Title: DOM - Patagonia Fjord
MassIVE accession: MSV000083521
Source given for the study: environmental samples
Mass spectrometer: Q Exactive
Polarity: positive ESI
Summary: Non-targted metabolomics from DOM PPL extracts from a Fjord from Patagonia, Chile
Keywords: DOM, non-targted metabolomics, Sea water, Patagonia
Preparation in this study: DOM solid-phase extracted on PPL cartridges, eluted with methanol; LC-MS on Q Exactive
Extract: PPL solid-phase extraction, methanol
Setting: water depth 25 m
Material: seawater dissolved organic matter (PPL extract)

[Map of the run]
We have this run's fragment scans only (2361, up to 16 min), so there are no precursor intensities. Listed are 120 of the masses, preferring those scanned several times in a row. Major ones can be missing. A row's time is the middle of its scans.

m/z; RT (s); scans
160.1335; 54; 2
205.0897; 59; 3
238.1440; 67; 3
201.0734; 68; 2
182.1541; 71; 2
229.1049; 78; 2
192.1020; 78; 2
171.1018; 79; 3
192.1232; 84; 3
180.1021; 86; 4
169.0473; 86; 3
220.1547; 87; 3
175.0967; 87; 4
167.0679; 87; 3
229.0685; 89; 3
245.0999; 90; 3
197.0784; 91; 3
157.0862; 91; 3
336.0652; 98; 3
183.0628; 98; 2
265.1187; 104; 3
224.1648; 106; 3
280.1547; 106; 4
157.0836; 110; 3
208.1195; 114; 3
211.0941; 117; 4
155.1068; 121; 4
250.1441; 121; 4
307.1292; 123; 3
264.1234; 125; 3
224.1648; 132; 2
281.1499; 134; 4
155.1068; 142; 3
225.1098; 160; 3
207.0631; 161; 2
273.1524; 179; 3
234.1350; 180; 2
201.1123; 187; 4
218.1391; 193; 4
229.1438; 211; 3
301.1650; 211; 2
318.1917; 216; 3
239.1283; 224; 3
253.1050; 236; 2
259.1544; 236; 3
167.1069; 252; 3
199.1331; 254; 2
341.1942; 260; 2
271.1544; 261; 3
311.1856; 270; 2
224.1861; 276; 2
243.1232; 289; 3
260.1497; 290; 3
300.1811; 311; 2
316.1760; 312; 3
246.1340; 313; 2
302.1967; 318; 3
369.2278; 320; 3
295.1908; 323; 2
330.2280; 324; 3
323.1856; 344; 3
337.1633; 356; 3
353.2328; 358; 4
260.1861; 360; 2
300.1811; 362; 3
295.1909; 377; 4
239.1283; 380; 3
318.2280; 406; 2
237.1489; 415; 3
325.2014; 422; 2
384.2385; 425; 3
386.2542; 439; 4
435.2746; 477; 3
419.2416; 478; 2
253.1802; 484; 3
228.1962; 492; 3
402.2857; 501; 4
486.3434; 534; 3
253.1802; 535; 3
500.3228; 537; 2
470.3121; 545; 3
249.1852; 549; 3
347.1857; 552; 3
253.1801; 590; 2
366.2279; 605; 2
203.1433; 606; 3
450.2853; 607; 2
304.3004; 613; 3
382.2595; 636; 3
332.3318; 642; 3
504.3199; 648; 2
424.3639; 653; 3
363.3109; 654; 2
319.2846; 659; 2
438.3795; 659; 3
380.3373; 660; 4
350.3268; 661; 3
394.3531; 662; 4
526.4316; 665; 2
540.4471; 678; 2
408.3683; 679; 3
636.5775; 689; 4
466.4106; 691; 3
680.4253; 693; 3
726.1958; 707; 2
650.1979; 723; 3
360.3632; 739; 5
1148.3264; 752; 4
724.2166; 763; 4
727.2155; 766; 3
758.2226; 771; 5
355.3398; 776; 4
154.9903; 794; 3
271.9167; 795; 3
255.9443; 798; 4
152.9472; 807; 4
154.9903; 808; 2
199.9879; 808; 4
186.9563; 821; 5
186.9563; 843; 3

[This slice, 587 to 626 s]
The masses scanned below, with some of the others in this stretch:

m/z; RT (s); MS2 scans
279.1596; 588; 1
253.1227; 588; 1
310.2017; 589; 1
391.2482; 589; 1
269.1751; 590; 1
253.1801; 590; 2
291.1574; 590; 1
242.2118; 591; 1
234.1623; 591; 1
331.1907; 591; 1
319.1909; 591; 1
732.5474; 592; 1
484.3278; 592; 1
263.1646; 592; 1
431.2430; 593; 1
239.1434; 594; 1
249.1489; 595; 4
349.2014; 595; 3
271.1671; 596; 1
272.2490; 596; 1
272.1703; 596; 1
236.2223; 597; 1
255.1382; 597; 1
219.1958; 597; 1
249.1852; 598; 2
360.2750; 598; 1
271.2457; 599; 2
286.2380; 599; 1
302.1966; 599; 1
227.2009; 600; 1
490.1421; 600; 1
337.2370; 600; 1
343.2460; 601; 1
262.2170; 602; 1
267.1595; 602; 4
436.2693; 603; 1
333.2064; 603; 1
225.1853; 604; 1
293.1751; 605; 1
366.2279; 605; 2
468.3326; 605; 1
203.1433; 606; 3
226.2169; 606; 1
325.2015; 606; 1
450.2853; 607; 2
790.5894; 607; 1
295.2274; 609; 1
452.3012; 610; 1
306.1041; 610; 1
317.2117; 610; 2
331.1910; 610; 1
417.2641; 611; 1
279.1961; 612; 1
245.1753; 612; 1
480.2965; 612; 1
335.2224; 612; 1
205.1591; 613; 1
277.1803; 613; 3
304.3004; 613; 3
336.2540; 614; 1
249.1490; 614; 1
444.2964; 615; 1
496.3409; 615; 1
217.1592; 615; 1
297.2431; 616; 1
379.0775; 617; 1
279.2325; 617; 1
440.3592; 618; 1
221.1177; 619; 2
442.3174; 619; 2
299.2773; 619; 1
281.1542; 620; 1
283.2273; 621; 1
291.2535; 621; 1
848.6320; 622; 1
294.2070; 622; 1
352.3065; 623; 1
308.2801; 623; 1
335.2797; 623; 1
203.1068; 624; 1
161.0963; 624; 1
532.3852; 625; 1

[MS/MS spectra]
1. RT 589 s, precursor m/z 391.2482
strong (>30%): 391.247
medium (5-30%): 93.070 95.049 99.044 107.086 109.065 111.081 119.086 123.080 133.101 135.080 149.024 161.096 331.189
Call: Tentative composition C23H35O5+.
Peak assignments:
- 391.247 precursor
- 161.096 C11H13O+
- 149.024 C8H5O3+
- 119.086 C9H11+
- 111.081 C7H11O+
- 109.065 C7H9O+
- 107.086 C8H11+
- 99.044 C5H7O2+
- 95.049 C6H7O+
- 93.070 C7H9+

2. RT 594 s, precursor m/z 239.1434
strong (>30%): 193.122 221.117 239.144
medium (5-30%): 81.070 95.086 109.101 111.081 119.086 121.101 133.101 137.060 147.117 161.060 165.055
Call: Tentative composition C17H19O+. This spectrum alone may not be enough to confirm it. Much of the strong signal is not assigned to this ion.

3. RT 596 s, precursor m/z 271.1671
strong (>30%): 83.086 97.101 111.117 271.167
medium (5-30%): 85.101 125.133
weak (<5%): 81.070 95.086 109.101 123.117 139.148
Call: The ion is C16H24NaO2+. Another ion of the same compound would help confirm this.
Peak assignments:
- 271.167 precursor
- 125.133 C9H17+
- 111.117 C8H15+
- 97.101 C7H13+
- 85.101 C6H13+
- 83.086 C6H11+

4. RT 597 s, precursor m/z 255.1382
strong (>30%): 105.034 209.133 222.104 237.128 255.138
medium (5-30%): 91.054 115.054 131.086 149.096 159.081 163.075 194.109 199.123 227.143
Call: The ion is C17H19O2+.
Peak assignments:
- 255.138 precursor
- 237.128 C17H17O+
- 227.143 C16H19O+
- 222.104 C16H14O+•
- 209.133 C16H17+
- 194.109 C15H14+•
- 163.075 C10H11O2+
- 159.081 C11H11O+
- 131.086 C10H11+
- 115.054 C9H7+
- 105.034 C7H5O+
- 91.054 C7H7+

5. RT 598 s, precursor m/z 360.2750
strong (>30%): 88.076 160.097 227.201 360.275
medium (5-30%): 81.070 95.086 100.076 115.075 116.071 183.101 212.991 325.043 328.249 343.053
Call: Tentative composition C19H38NO5+. This spectrum alone may not be enough to confirm it.
Peak assignments:
- 360.275 precursor
- 328.249 C18H34NO4+
- 227.201 C14H27O2+
- 183.101 C10H15O3+
- 160.097 C7H14NO3+
- 115.075 C6H11O2+
- 95.086 C7H11+
- 81.070 C6H9+

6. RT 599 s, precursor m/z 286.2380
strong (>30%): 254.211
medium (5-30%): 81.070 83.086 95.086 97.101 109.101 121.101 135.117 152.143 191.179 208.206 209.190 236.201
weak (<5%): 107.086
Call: Likely formula C16H31NO3 ([M+H]+, ion C16H32NO3+).
Peak assignments:
- 254.211 C15H28NO2+
- 236.201 C15H26NO+
- 209.190 C14H25O+
- 208.206 C14H26N+
- 191.179 C14H23+
- 152.143 C10H18N+
- 135.117 C10H15+
- 109.101 C8H13+
- 107.086 C8H11+
- 97.101 C7H13+
- 95.086 C7H11+
- 83.086 C6H11+
- 81.070 C6H9+

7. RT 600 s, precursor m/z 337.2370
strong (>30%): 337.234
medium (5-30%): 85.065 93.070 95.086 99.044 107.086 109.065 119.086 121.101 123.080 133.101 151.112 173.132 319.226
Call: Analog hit: FA 18:2;O3 | [M+H-2H2O]+ | delta +44.0262 | +C2H4O. That gives C20H33O4+. Treat the relationship as a lead only.
Peak assignments:
- 337.234 precursor
- 173.132 C13H17+
- 151.112 C10H15O+
- 119.086 C9H11+
- 109.065 C7H9O+
- 107.086 C8H11+
- 99.044 C5H7O2+
- 95.086 C7H11+
- 93.070 C7H9+

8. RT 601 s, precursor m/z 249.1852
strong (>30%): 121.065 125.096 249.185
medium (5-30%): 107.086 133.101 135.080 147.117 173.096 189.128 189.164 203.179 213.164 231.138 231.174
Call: The ion is C16H25O2+.
Peak assignments:
- 249.185 precursor
- 231.174 C16H23O+
- 213.164 C16H21+
- 203.179 C15H23+
- 189.164 C14H21+
- 189.128 C13H17O+
- 147.117 C11H15+
- 125.096 C8H13O+
- 121.065 C8H9O+
- 107.086 C8H11+

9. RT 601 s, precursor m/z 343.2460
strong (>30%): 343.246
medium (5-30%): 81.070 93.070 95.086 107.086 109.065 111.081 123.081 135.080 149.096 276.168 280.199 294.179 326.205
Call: Likely formula C17H36O5 ([M+Na]+, ion C17H36NaO5+). Likely class: Organooxygen compounds. Another ion of the same compound would help confirm this.
Peak assignments:
- 343.246 precursor
- 111.081 C7H11O+
- 109.065 C7H9O+
- 107.086 C8H11+
- 95.086 C7H11+
- 93.070 C7H9+
- 81.070 C6H9+

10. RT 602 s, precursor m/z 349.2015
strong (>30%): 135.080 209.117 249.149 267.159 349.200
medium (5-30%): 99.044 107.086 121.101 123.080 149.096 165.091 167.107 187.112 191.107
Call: The ion is C20H29O5+.
Peak assignments:
- 349.200 precursor
- 267.159 C15H23O4+
- 249.149 C15H21O3+
- 209.117 C12H17O3+
- 191.107 C12H15O2+
- 187.112 C13H15O+
- 167.107 C10H15O2+
- 165.091 C10H13O2+
- 107.086 C8H11+
- 99.044 C5H7O2+

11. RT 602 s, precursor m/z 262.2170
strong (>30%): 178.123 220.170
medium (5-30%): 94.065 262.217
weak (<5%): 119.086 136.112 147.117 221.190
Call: The ion is C17H28NO+.
Peak assignments:
- 262.217 precursor
- 220.170 C14H22NO+
- 178.123 C11H16NO+
- 94.065 C6H8N+

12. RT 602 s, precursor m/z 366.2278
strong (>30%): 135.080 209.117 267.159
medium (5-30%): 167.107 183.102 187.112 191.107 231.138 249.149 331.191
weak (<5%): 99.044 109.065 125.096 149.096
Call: The ion is C20H32NO5+.
Peak assignments:
- 331.191 C20H27O4+
- 267.159 C15H23O4+
- 249.149 C15H21O3+
- 231.138 C15H19O2+
- 209.117 C12H17O3+
- 191.107 C12H15O2+
- 187.112 C13H15O+
- 183.102 C10H15O3+
- 167.107 C10H15O2+
- 125.096 C8H13O+
- 109.065 C7H9O+
- 99.044 C5H7O2+

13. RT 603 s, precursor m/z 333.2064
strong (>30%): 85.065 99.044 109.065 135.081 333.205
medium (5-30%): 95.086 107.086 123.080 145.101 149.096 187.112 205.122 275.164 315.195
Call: The ion is C20H29O4+.
Peak assignments:
- 333.205 precursor
- 315.195 C20H27O3+
- 275.164 C17H23O3+
- 205.122 C13H17O2+
- 187.112 C13H15O+
- 145.101 C11H13+
- 109.065 C7H9O+
- 107.086 C8H11+
- 99.044 C5H7O2+
- 95.086 C7H11+
- 85.065 C5H9O+

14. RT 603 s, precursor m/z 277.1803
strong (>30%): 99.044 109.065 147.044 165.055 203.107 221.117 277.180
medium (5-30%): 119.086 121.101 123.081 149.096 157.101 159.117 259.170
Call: The ion is C17H25O3+.
Peak assignments:
- 277.180 precursor
- 259.170 C17H23O2+
- 221.117 C13H17O3+
- 203.107 C13H15O2+
- 165.055 C9H9O3+
- 159.117 C12H15+
- 157.101 C12H13+
- 147.044 C9H7O2+
- 119.086 C9H11+
- 109.065 C7H9O+
- 99.044 C5H7O2+

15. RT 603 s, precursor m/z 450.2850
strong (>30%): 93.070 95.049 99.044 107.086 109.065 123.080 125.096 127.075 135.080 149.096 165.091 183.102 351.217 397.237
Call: Likely formula C25H36O6 ([M+NH4]+, ion C25H40NO6+).
Peak assignments:
- 397.237 C25H33O4+
- 351.217 C20H31O5+
- 183.102 C10H15O3+
- 165.091 C10H13O2+
- 127.075 C7H11O2+
- 125.096 C8H13O+
- 109.065 C7H9O+
- 107.086 C8H11+
- 99.044 C5H7O2+
- 95.049 C6H7O+
- 93.070 C7H9+

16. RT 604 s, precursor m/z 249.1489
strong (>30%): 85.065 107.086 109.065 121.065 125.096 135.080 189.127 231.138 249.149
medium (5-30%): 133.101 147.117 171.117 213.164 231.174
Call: The ion is C15H21O3+.
Peak assignments:
- 249.149 precursor
- 231.138 C15H19O2+
- 189.127 C13H17O+
- 171.117 C13H15+
- 147.117 C11H15+
- 125.096 C8H13O+
- 121.065 C8H9O+
- 109.065 C7H9O+
- 107.086 C8H11+
- 85.065 C5H9O+

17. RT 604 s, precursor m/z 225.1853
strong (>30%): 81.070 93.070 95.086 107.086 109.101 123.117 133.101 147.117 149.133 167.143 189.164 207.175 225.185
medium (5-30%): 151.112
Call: The ion is C14H25O2+.
Peak assignments:
- 225.185 precursor
- 207.175 C14H23O+
- 189.164 C14H21+
- 167.143 C11H19O+
- 151.112 C10H15O+
- 149.133 C11H17+
- 147.117 C11H15+
- 123.117 C9H15+
- 109.101 C8H13+
- 107.086 C8H11+
- 95.086 C7H11+
- 93.070 C7H9+
- 81.070 C6H9+

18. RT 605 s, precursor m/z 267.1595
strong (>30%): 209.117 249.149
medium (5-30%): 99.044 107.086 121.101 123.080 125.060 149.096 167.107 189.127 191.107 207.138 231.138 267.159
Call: The ion is C15H23O4+.
Peak assignments:
- 267.159 precursor
- 249.149 C15H21O3+
- 231.138 C15H19O2+
- 209.117 C12H17O3+
- 207.138 C13H19O2+
- 191.107 C12H15O2+
- 189.127 C13H17O+
- 167.107 C10H15O2+
- 125.060 C7H9O2+
- 107.086 C8H11+
- 99.044 C5H7O2+

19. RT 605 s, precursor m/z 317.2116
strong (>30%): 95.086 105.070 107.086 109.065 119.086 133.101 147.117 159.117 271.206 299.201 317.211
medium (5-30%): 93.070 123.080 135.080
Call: The ion is C20H29O3+.
Peak assignments:
- 317.211 precursor
- 299.201 C20H27O2+
- 271.206 C19H27O+
- 159.117 C12H15+
- 147.117 C11H15+
- 119.086 C9H11+
- 109.065 C7H9O+
- 107.086 C8H11+
- 105.070 C8H9+
- 95.086 C7H11+
- 93.070 C7H9+

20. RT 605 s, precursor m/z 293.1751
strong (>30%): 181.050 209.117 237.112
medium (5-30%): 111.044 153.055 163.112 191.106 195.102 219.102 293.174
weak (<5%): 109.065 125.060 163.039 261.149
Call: Likely formula C17H24O4 ([M+H]+, ion C17H25O4+).
Peak assignments:
- 293.174 precursor
- 261.149 C16H21O3+
- 237.112 C13H17O4+
- 219.102 C13H15O3+
- 209.117 C12H17O3+
- 195.102 C11H15O3+
- 191.106 C12H15O2+
- 181.050 C9H9O4+
- 163.112 C11H15O+
- 163.039 C9H7O3+
- 153.055 C8H9O3+
- 111.044 C6H7O2+
- 109.065 C7H9O+

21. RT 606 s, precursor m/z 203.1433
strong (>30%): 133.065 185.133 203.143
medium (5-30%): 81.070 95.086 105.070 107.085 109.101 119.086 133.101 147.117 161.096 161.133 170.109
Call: The ion is C14H19O+.
Peak assignments:
- 203.143 precursor
- 185.133 C14H17+
- 170.109 C13H14+•
- 161.133 C12H17+
- 161.096 C11H13O+
- 147.117 C11H15+
- 133.065 C9H9O+
- 119.086 C9H11+
- 109.101 C8H13+
- 107.085 C8H11+
- 105.070 C8H9+
- 95.086 C7H11+
- 81.070 C6H9+

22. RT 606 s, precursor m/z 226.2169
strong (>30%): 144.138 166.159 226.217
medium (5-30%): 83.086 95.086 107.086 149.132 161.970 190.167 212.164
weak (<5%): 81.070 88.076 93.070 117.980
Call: Likely formula C14H27NO ([M+H]+, ion C14H28NO+).
Peak assignments:
- 226.217 precursor
- 166.159 C11H20N+
- 149.132 C11H17+
- 144.138 C8H18NO+
- 107.086 C8H11+
- 95.086 C7H11+
- 93.070 C7H9+
- 88.076 C4H10NO+
- 83.086 C6H11+
- 81.070 C6H9+
Chance of each structure for C14H27NO [M+H]+:
- 0.20 N-cyclohexyloctanamide, CCCCCCCC(=O)NC1CCCCC1
- 0.80 none of these

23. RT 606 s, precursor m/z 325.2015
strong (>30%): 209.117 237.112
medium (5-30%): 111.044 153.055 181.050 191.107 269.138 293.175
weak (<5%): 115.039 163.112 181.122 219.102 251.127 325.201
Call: Tentative composition C18H29O5+.
Peak assignments:
- 325.201 precursor
- 293.175 C17H25O4+
- 269.138 C14H21O5+
- 237.112 C13H17O4+
- 209.117 C12H17O3+
- 191.107 C12H15O2+
- 181.050 C9H9O4+
- 153.055 C8H9O3+
- 111.044 C6H7O2+

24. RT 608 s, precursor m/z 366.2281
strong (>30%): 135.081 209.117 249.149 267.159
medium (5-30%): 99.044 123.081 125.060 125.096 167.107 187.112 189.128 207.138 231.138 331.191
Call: The ion is C20H32NO5+.
Peak assignments:
- 331.191 C20H27O4+
- 267.159 C15H23O4+
- 249.149 C15H21O3+
- 231.138 C15H19O2+
- 209.117 C12H17O3+
- 207.138 C13H19O2+
- 189.128 C13H17O+
- 187.112 C13H15O+
- 167.107 C10H15O2+
- 125.096 C8H13O+
- 125.060 C7H9O2+
- 99.044 C5H7O2+

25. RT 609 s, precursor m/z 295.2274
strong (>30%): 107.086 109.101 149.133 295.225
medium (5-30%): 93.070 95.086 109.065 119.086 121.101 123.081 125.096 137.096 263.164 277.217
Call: The ion is C18H31O3+.
Peak assignments:
- 295.225 precursor
- 277.217 C18H29O2+
- 149.133 C11H17+
- 137.096 C9H13O+
- 125.096 C8H13O+
- 119.086 C9H11+
- 109.101 C8H13+
- 109.065 C7H9O+
- 107.086 C8H11+
- 95.086 C7H11+
- 93.070 C7H9+

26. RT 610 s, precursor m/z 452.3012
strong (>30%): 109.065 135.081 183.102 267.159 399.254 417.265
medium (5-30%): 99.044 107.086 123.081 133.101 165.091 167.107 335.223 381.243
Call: The ion is C25H42NO6+.
Peak assignments:
- 417.265 C25H37O5+
- 399.254 C25H35O4+
- 381.243 C25H33O3+
- 335.223 C20H31O4+
- 267.159 C15H23O4+
- 183.102 C10H15O3+
- 167.107 C10H15O2+
- 165.091 C10H13O2+
- 109.065 C7H9O+
- 107.086 C8H11+
- 99.044 C5H7O2+

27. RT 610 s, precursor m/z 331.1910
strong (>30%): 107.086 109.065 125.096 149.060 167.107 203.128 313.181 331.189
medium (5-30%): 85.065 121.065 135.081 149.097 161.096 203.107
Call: The ion is C20H27O4+.
Peak assignments:
- 331.189 precursor
- 313.181 C20H25O3+
- 203.128 C10H19O4+
- 203.107 C13H15O2+
- 167.107 C10H15O2+
- 161.096 C11H13O+
- 149.060 C9H9O2+
- 125.096 C8H13O+
- 121.065 C8H9O+
- 109.065 C7H9O+
- 107.086 C8H11+
- 85.065 C5H9O+

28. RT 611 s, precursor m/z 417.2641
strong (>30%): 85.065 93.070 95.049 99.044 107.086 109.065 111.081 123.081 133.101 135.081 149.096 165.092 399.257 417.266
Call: The ion is C25H37O5+.
Peak assignments:
- 417.266 precursor
- 165.092 C10H13O2+
- 111.081 C7H11O+
- 109.065 C7H9O+
- 107.086 C8H11+
- 99.044 C5H7O2+
- 95.049 C6H7O+
- 93.070 C7H9+
- 85.065 C5H9O+

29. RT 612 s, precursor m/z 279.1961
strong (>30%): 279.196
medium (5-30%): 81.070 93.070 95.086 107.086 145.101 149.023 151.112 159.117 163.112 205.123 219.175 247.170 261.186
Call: The ion is C17H27O3+.
Peak assignments:
- 279.196 precursor
- 261.186 C17H25O2+
- 247.170 C16H23O2+
- 219.175 C15H23O+
- 205.123 C13H17O2+
- 163.112 C11H15O+
- 159.117 C12H15+
- 151.112 C10H15O+
- 145.101 C11H13+
- 107.086 C8H11+
- 95.086 C7H11+
- 93.070 C7H9+
- 81.070 C6H9+

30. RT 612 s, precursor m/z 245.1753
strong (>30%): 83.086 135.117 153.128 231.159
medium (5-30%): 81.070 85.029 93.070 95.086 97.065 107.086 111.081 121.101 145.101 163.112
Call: Likely formula C13H24O4 ([M+H]+, ion C13H25O4+). Likely class: Fatty Acyls.
Peak assignments:
- 231.159 C12H23O4+
- 163.112 C11H15O+
- 153.128 C10H17O+
- 145.101 C11H13+
- 135.117 C10H15+
- 111.081 C7H11O+
- 107.086 C8H11+
- 97.065 C6H9O+
- 95.086 C7H11+
- 93.070 C7H9+
- 85.029 C4H5O2+
- 83.086 C6H11+
- 81.070 C6H9+
Chance of each structure for C13H24O4 [M+H]+:
- 0.14 Dimethyl undecanedioate, COC(=O)CCCCCCCCCC(=O)OC
- 0.04 12-methoxy-12-oxododecanoic acid, COC(=O)CCCCCCCCCCC(=O)O
- 0.82 none of these

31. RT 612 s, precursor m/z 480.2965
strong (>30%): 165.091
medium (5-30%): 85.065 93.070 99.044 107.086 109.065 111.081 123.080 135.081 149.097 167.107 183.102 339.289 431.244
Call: Tentative composition C26H42NO7+.
Peak assignments:
- 431.244 C25H35O6+
- 339.289 C21H39O3+
- 183.102 C10H15O3+
- 167.107 C10H15O2+
- 165.091 C10H13O2+
- 111.081 C7H11O+
- 109.065 C7H9O+
- 107.086 C8H11+
- 99.044 C5H7O2+
- 93.070 C7H9+
- 85.065 C5H9O+

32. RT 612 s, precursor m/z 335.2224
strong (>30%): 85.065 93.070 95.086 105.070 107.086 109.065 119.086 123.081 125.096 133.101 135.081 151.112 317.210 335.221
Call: The ion is C20H31O4+.
Peak assignments:
- 335.221 precursor
- 317.210 C20H29O3+
- 151.112 C10H15O+
- 125.096 C8H13O+
- 119.086 C9H11+
- 109.065 C7H9O+
- 107.086 C8H11+
- 105.070 C8H9+
- 95.086 C7H11+
- 93.070 C7H9+
- 85.065 C5H9O+

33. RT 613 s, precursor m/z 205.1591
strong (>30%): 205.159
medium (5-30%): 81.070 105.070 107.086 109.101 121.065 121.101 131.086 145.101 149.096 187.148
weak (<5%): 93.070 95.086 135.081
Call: The ion is C14H21O+.
Peak assignments:
- 205.159 precursor
- 187.148 C14H19+
- 145.101 C11H13+
- 131.086 C10H11+
- 121.065 C8H9O+
- 109.101 C8H13+
- 107.086 C8H11+
- 105.070 C8H9+
- 95.086 C7H11+
- 93.070 C7H9+
- 81.070 C6H9+

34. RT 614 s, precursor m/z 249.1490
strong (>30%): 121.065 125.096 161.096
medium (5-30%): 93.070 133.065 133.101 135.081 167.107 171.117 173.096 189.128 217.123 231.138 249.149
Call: The ion is C15H21O3+.
Peak assignments:
- 249.149 precursor
- 231.138 C15H19O2+
- 217.123 C14H17O2+
- 189.128 C13H17O+
- 173.096 C12H13O+
- 171.117 C13H15+
- 167.107 C10H15O2+
- 161.096 C11H13O+
- 133.065 C9H9O+
- 125.096 C8H13O+
- 121.065 C8H9O+
- 93.070 C7H9+

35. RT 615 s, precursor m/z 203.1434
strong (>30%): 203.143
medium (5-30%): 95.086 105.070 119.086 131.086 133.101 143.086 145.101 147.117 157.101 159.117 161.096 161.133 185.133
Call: The ion is C14H19O+.
Peak assignments:
- 203.143 precursor
- 185.133 C14H17+
- 161.133 C12H17+
- 161.096 C11H13O+
- 159.117 C12H15+
- 157.101 C12H13+
- 147.117 C11H15+
- 145.101 C11H13+
- 143.086 C11H11+
- 131.086 C10H11+
- 119.086 C9H11+
- 105.070 C8H9+
- 95.086 C7H11+

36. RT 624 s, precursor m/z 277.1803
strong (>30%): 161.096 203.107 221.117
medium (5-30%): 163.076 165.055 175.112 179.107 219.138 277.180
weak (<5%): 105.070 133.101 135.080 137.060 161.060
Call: The ion is C17H25O3+.
Peak assignments:
- 277.180 precursor
- 221.117 C13H17O3+
- 219.138 C14H19O2+
- 203.107 C13H15O2+
- 179.107 C11H15O2+
- 175.112 C12H15O+
- 165.055 C9H9O3+
- 163.076 C10H11O2+
- 161.096 C11H13O+
- 137.060 C8H9O2+

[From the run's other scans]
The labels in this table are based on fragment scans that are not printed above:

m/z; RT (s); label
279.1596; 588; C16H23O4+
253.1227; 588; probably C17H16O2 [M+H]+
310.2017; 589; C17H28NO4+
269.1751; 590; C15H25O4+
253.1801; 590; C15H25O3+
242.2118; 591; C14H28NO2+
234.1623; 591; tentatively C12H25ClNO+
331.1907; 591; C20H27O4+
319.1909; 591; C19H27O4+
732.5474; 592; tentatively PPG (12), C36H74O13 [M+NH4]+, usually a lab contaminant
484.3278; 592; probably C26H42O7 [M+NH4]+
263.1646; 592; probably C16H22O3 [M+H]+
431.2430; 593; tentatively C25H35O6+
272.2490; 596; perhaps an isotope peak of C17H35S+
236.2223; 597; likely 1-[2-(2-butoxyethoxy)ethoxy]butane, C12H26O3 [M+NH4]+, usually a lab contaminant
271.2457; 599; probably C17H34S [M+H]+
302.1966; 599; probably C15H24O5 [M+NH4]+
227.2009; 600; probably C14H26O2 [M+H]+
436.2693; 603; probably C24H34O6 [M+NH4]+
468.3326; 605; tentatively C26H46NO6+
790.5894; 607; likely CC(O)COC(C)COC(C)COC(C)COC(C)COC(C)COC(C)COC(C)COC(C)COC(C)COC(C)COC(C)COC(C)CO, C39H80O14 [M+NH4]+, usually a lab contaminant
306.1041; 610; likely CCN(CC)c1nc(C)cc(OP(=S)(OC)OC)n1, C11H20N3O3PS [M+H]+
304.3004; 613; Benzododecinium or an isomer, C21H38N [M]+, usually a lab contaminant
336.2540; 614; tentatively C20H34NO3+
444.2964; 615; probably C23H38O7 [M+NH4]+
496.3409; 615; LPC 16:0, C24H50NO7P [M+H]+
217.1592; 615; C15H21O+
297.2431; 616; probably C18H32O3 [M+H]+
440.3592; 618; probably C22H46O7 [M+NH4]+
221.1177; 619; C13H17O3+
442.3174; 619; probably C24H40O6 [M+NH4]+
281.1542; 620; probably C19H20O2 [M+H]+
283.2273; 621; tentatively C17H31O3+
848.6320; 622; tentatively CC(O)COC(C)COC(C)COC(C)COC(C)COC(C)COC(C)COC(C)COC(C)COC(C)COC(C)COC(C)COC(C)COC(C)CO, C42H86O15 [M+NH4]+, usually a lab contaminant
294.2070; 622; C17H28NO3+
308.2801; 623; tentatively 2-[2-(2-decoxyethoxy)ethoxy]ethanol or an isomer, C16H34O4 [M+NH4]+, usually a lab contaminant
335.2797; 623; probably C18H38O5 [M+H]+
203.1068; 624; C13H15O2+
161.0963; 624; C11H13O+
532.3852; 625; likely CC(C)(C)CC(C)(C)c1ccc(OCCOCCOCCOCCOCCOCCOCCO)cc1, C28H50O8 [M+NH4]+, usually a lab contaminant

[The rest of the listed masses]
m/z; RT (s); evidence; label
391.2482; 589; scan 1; tentatively C23H35O5+
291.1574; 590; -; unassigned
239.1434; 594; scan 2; tentatively C17H19O+ (the spectrum may be mixed)
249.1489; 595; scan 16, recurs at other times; C15H21O3+ (perhaps background, or a peak's tail)
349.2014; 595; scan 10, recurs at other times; C20H29O5+ (perhaps background, or a peak's tail)
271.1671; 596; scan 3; probably C16H24NaO2+
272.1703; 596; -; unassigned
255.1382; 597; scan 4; C17H19O2+
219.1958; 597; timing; probably [M+H]+ of the molecule that gives 236.2223 (likely 1-[2-(2-butoxyethoxy)ethoxy]butane), usually a lab contaminant
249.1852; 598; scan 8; C16H25O2+
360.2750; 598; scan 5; tentatively C19H38NO5+
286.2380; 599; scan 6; probably C16H31NO3 [M+H]+
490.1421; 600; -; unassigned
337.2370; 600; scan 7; C20H33O4+
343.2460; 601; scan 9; probably C17H36O5 [M+Na]+
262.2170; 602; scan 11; C17H28NO+
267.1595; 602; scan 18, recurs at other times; C15H23O4+ (perhaps background, or a peak's tail)
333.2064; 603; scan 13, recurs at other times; C20H29O4+ (perhaps background, or a peak's tail)
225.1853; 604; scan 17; C14H25O2+
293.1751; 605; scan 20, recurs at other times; probably C17H24O4 [M+H]+ (perhaps background, or a peak's tail)
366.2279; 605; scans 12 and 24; C20H32NO5+
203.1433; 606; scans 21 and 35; C14H19O+
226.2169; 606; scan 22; probably C14H27NO [M+H]+
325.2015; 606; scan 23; tentatively C18H29O5+
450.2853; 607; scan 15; probably C25H36O6 [M+NH4]+
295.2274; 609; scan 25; C18H31O3+
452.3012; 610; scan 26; C25H42NO6+
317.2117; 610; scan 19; C20H29O3+
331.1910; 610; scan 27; C20H27O4+
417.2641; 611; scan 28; C25H37O5+
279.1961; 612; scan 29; C17H27O3+
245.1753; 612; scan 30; probably C13H24O4 [M+H]+
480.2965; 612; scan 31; tentatively C26H42NO7+
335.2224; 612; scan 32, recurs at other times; C20H31O4+ (perhaps background, or a peak's tail)
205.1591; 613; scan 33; C14H21O+
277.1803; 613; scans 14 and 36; C17H25O3+
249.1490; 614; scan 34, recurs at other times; C15H21O3+ (perhaps background, or a peak's tail)
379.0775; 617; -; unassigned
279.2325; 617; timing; probably [M+H-H2O]+ of the molecule that gives 297.2431 (C18H32O3)
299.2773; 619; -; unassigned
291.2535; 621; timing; probably [M+H]+ of the molecule that gives 308.2801 (tentatively 2-[2-(2-decoxyethoxy)ethoxy]ethanol or an isomer), usually a lab contaminant
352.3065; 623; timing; probably [M+NH4]+ of the molecule that gives 335.2797 (C18H38O5)

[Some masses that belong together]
- At 597 s, 2 masses probably come from one molecule, likely 1-[2-(2-butoxyethoxy)ethoxy]butane (C12H26O3), usually a lab contaminant: 236.2223 [M+NH4]+ and 219.1958 [M+H]+.
- At 616 s, 2 masses probably come from one molecule, C18H32O3: 297.2431 [M+H]+ and 279.2325 [M+H-H2O]+.
- At 623 s, 2 masses probably come from one molecule, tentatively 2-[2-(2-decoxyethoxy)ethoxy]ethanol or an isomer (C16H34O4), usually a lab contaminant: 308.2801 [M+NH4]+ and 291.2535 [M+H]+.
- At 623 s, 2 masses probably come from one molecule, C18H38O5: 335.2797 [M+H]+ and 352.3065 [M+NH4]+.